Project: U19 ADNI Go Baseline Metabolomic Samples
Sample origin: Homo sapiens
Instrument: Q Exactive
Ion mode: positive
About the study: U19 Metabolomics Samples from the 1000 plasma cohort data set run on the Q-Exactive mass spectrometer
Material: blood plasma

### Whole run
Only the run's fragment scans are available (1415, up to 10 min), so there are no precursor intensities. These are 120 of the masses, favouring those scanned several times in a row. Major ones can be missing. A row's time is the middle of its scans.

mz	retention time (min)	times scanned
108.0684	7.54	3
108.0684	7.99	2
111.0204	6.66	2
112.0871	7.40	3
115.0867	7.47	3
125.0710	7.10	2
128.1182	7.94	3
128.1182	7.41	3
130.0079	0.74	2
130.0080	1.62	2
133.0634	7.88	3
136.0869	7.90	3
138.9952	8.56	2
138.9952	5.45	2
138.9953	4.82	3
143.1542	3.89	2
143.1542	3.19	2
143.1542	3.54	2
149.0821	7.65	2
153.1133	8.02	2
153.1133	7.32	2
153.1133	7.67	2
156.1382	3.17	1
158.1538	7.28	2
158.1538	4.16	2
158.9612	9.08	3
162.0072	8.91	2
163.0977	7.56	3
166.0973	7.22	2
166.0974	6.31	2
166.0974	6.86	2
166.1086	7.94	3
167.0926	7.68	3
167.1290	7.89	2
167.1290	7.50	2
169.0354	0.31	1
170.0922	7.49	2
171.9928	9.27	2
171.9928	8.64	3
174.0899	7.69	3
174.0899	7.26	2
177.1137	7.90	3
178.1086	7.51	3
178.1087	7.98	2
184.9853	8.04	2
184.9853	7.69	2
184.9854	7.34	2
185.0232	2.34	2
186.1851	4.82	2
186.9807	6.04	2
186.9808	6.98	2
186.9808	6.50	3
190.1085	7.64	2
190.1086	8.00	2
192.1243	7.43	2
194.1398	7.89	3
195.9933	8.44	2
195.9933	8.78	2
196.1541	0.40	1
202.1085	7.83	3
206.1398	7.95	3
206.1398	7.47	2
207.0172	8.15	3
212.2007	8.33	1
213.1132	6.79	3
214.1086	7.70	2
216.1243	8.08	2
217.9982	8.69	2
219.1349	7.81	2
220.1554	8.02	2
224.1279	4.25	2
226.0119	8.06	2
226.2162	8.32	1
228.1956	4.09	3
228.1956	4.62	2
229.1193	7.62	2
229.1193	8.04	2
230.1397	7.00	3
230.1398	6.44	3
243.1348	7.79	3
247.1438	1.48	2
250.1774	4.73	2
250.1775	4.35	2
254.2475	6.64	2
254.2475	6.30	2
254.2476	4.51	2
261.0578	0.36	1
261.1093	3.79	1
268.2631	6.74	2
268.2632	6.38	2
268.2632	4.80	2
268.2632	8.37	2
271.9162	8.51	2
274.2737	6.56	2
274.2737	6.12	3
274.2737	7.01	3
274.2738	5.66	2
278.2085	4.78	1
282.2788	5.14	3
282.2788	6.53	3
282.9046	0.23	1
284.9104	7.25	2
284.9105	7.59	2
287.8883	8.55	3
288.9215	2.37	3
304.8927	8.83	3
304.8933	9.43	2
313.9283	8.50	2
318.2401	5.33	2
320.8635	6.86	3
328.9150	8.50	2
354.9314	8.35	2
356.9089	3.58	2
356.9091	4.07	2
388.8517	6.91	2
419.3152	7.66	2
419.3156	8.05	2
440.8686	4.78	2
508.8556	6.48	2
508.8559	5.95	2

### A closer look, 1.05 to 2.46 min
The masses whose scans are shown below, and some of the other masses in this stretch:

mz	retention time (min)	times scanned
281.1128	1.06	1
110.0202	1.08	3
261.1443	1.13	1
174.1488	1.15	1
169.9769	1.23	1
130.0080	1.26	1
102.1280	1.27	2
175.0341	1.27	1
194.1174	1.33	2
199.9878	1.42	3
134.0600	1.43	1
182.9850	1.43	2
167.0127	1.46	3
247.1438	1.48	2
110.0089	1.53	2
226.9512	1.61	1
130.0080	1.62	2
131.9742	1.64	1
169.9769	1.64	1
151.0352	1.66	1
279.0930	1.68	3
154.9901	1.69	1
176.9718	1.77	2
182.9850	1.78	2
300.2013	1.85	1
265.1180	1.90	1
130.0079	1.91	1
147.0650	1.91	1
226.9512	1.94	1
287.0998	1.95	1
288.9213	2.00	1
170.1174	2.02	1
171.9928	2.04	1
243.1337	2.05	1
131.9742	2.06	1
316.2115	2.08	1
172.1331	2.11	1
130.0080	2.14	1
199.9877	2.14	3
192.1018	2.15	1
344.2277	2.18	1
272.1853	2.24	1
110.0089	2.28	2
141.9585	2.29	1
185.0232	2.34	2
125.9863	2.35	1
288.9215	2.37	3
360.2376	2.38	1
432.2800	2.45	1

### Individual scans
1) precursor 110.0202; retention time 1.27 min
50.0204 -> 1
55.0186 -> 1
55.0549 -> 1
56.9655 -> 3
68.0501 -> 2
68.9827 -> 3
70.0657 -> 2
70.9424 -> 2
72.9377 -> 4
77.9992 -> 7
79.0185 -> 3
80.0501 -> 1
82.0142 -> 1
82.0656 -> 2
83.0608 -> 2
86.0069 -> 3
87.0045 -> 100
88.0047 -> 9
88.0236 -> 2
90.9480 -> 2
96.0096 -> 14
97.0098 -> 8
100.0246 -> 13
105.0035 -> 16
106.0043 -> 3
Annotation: Reads as inorganic or metal-containing ion. (p = 0.91)

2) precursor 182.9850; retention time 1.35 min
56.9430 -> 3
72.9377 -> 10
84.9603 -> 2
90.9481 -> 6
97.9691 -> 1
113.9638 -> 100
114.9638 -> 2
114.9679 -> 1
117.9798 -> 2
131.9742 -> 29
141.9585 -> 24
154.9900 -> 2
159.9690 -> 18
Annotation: Reads as inorganic or metal-containing ion. (p = 0.80)

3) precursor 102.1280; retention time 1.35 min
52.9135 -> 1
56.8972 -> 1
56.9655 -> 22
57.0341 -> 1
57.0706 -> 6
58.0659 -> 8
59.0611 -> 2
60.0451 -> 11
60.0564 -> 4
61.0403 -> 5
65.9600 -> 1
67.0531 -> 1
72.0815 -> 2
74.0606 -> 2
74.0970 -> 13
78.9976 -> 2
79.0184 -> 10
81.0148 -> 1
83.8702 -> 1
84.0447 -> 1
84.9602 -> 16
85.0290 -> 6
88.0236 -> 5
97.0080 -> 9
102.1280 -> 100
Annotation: Tentative composition C6H16N+.

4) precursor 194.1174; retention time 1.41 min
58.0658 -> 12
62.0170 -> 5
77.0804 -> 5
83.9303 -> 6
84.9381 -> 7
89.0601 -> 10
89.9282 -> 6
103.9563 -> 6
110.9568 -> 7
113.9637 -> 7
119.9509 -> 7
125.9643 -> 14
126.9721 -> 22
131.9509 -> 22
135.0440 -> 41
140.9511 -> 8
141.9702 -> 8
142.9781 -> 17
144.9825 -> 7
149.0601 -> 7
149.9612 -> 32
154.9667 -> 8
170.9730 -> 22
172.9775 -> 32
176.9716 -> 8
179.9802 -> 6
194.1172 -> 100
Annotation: The ion is C11H16NO2+. A better scan would help confirm this.

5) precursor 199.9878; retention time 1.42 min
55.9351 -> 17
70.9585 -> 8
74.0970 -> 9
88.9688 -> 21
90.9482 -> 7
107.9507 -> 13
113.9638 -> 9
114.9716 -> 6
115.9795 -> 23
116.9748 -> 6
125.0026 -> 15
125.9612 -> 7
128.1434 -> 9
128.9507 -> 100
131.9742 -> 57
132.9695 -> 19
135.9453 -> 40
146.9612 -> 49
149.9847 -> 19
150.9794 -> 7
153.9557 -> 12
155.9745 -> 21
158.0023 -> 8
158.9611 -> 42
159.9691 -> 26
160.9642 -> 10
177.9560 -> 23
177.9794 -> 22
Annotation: Reads as inorganic or metal-containing ion. (p = 0.80)

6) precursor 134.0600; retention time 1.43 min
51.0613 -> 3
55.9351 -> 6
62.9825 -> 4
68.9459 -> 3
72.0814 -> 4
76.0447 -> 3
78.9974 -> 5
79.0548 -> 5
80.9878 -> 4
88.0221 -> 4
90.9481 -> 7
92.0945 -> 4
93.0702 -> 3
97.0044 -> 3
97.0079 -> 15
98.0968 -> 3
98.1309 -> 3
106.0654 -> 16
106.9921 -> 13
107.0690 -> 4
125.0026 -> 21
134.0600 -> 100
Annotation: The ion is C8H8NO+.

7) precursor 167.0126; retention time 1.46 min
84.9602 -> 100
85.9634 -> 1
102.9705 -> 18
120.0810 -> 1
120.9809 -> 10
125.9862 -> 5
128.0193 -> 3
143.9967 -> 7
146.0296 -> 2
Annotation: Reads as inorganic or metal-containing ion. (p = 0.80)

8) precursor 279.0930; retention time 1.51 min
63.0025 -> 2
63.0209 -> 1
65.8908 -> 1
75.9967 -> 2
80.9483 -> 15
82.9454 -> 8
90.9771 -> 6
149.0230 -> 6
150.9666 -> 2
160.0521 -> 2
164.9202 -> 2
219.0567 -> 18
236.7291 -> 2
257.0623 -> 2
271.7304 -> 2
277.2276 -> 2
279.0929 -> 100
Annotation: The ion is C18H16OP+. A better scan would help confirm this.

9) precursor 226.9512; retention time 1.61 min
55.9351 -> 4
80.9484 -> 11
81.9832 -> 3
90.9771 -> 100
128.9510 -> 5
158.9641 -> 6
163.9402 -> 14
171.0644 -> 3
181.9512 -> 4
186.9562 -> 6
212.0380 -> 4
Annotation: Reads as salt cluster ion. (p = 0.80)

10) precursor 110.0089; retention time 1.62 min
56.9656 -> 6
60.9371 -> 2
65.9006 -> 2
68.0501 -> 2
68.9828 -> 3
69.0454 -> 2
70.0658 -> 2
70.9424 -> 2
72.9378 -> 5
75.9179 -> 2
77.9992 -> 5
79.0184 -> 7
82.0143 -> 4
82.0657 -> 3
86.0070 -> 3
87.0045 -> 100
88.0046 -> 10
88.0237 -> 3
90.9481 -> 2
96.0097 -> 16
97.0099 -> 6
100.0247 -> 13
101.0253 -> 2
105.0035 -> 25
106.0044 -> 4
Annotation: Likely magnesium adduct ion: MgC3H4NO2+. (p = 0.94)

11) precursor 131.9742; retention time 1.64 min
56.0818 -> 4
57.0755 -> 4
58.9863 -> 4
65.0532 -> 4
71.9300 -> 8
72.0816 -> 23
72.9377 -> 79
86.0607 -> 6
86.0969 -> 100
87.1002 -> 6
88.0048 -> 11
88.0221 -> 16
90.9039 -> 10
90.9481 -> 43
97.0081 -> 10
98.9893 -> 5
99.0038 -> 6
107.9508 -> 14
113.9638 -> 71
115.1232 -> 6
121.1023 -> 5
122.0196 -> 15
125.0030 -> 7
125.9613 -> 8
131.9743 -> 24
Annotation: Likely iron adduct ion: FeC2H6NO2+. (p = 0.97)

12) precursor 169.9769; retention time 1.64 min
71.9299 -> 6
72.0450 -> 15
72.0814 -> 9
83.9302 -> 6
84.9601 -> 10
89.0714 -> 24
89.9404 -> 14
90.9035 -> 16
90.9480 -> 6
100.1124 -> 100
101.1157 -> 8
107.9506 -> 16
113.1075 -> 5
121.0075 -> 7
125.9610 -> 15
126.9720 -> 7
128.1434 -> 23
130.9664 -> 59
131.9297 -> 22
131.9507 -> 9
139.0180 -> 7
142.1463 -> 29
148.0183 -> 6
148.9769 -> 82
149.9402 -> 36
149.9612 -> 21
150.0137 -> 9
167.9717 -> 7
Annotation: Likely iron adduct ion: FeC4H6N2O2+. (p = 0.97)

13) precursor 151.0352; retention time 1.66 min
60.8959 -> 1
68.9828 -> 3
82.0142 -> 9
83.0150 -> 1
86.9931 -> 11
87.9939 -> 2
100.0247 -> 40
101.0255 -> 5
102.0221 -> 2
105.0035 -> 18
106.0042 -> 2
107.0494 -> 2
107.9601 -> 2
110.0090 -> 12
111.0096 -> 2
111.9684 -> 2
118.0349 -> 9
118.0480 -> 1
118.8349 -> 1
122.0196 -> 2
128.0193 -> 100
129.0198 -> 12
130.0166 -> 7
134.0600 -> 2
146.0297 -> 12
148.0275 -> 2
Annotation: Likely magnesium adduct ion: MgC5H7N2O2+. (p = 0.79)

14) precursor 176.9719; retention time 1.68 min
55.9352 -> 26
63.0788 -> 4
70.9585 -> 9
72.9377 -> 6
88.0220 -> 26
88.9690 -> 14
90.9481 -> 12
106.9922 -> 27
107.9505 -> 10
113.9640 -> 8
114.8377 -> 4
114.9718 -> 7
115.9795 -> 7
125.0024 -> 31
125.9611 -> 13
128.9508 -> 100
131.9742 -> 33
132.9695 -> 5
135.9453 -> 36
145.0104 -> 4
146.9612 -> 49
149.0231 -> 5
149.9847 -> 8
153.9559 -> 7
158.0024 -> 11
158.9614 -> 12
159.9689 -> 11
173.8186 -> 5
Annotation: Reads as inorganic or metal-containing ion. (p = 0.80)

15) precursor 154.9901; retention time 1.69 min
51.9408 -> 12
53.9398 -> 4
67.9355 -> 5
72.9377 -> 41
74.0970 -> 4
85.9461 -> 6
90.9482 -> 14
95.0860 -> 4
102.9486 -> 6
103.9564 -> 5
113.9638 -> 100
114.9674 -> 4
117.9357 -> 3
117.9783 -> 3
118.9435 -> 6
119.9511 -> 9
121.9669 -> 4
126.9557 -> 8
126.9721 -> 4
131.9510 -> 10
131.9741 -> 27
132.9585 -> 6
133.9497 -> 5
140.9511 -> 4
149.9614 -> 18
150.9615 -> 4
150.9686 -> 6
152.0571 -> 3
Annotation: Reads as inorganic or metal-containing ion. (p = 0.80)

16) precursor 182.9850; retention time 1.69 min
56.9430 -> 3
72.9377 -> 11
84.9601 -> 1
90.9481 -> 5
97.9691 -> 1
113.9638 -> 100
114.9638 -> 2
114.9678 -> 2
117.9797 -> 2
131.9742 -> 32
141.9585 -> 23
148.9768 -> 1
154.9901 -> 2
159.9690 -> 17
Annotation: Reads as inorganic or metal-containing ion. (p = 0.80)

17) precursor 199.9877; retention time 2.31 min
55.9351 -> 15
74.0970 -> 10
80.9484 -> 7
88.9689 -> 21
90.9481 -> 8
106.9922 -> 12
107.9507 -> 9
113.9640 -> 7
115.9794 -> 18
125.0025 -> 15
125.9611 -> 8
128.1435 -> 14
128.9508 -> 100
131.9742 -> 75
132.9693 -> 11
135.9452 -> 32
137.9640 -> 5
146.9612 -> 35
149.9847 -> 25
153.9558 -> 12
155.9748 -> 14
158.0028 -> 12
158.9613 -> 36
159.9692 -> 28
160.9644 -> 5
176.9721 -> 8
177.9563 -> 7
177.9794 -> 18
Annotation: Reads as inorganic or metal-containing ion. (p = 0.80)

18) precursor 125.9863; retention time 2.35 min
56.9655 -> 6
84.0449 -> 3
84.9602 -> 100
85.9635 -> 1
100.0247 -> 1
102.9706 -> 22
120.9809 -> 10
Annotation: Likely calcium adduct ion: CaC3H4NO2+. (p = 0.65)

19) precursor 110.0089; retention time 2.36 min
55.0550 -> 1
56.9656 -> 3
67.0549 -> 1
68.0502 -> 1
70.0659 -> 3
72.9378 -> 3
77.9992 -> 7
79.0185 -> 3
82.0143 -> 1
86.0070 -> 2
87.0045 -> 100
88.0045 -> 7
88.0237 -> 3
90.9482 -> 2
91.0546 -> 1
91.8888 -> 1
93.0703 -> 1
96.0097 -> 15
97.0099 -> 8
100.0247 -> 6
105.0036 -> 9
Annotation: Likely magnesium adduct ion: MgC3H4NO2+. (p = 0.94)

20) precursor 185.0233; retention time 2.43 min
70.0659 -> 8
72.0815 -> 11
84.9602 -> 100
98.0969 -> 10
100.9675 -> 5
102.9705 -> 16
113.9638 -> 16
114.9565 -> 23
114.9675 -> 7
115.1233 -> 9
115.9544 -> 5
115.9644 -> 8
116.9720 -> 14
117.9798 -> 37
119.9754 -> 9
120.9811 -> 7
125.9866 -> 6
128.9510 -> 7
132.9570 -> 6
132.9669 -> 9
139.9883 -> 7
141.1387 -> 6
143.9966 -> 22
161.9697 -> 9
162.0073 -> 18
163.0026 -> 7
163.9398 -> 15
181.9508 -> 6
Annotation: Reads as inorganic or metal-containing ion. (p = 0.80)

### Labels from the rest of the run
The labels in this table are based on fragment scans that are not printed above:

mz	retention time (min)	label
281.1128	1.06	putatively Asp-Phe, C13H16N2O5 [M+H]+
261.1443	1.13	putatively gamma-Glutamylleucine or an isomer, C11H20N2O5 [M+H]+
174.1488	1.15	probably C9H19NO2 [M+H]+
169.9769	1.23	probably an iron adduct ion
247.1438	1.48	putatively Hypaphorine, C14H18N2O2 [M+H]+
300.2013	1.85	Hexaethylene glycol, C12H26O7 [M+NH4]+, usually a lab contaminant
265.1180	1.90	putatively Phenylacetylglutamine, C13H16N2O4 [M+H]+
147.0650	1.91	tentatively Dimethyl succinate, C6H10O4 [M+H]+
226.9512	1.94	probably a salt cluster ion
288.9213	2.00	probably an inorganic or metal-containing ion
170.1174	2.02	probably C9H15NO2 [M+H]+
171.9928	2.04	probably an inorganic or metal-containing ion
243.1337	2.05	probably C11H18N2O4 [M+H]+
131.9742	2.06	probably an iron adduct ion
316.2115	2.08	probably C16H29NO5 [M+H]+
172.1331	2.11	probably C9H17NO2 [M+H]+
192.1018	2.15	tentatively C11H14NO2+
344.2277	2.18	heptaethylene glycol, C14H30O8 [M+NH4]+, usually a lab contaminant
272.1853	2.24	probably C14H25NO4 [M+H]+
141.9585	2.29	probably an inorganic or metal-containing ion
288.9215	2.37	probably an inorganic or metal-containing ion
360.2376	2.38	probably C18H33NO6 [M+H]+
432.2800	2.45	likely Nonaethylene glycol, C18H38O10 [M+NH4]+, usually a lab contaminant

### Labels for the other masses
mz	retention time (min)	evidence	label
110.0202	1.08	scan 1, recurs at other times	probably an inorganic or metal-containing ion (perhaps background, or a peak's tail)
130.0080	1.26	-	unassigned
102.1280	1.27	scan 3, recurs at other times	tentatively C6H16N+ (perhaps background, or a peak's tail)
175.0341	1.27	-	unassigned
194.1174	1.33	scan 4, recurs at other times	probably C11H16NO2+ (perhaps background, or a peak's tail)
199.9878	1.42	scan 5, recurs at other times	probably an inorganic or metal-containing ion (perhaps background, or a peak's tail)
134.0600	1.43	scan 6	probably C8H8NO+
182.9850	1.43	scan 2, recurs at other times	probably an inorganic or metal-containing ion (perhaps background, or a peak's tail)
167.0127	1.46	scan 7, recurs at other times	probably an inorganic or metal-containing ion (perhaps background, or a peak's tail)
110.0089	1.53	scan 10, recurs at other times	probably a magnesium adduct ion (perhaps background, or a peak's tail)
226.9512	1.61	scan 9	probably a salt cluster ion
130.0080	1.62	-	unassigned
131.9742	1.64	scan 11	probably an iron adduct ion
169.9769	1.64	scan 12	probably an iron adduct ion
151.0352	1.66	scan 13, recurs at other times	probably a magnesium adduct ion (perhaps background, or a peak's tail)
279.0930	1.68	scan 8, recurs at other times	probably C18H16OP+ (perhaps background, or a peak's tail)
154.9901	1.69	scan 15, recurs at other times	probably an inorganic or metal-containing ion (perhaps background, or a peak's tail)
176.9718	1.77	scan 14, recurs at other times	probably an inorganic or metal-containing ion (perhaps background, or a peak's tail)
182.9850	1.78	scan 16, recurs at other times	probably an inorganic or metal-containing ion (perhaps background, or a peak's tail)
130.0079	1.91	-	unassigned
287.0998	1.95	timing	probably [M+Na]+ of the molecule that gives 265.1180 (putatively Phenylacetylglutamine)
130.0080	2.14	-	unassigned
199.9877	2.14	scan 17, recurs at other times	probably an inorganic or metal-containing ion (perhaps background, or a peak's tail)
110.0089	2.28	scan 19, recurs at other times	probably a magnesium adduct ion (perhaps background, or a peak's tail)
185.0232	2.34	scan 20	probably an inorganic or metal-containing ion
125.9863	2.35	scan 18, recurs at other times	probably a calcium adduct ion (perhaps background, or a peak's tail)

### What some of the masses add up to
- At 1.90 min, 2 masses probably come from one molecule, putatively Phenylacetylglutamine (C13H16N2O4): 265.1180 [M+H]+ and 287.0998 [M+Na]+.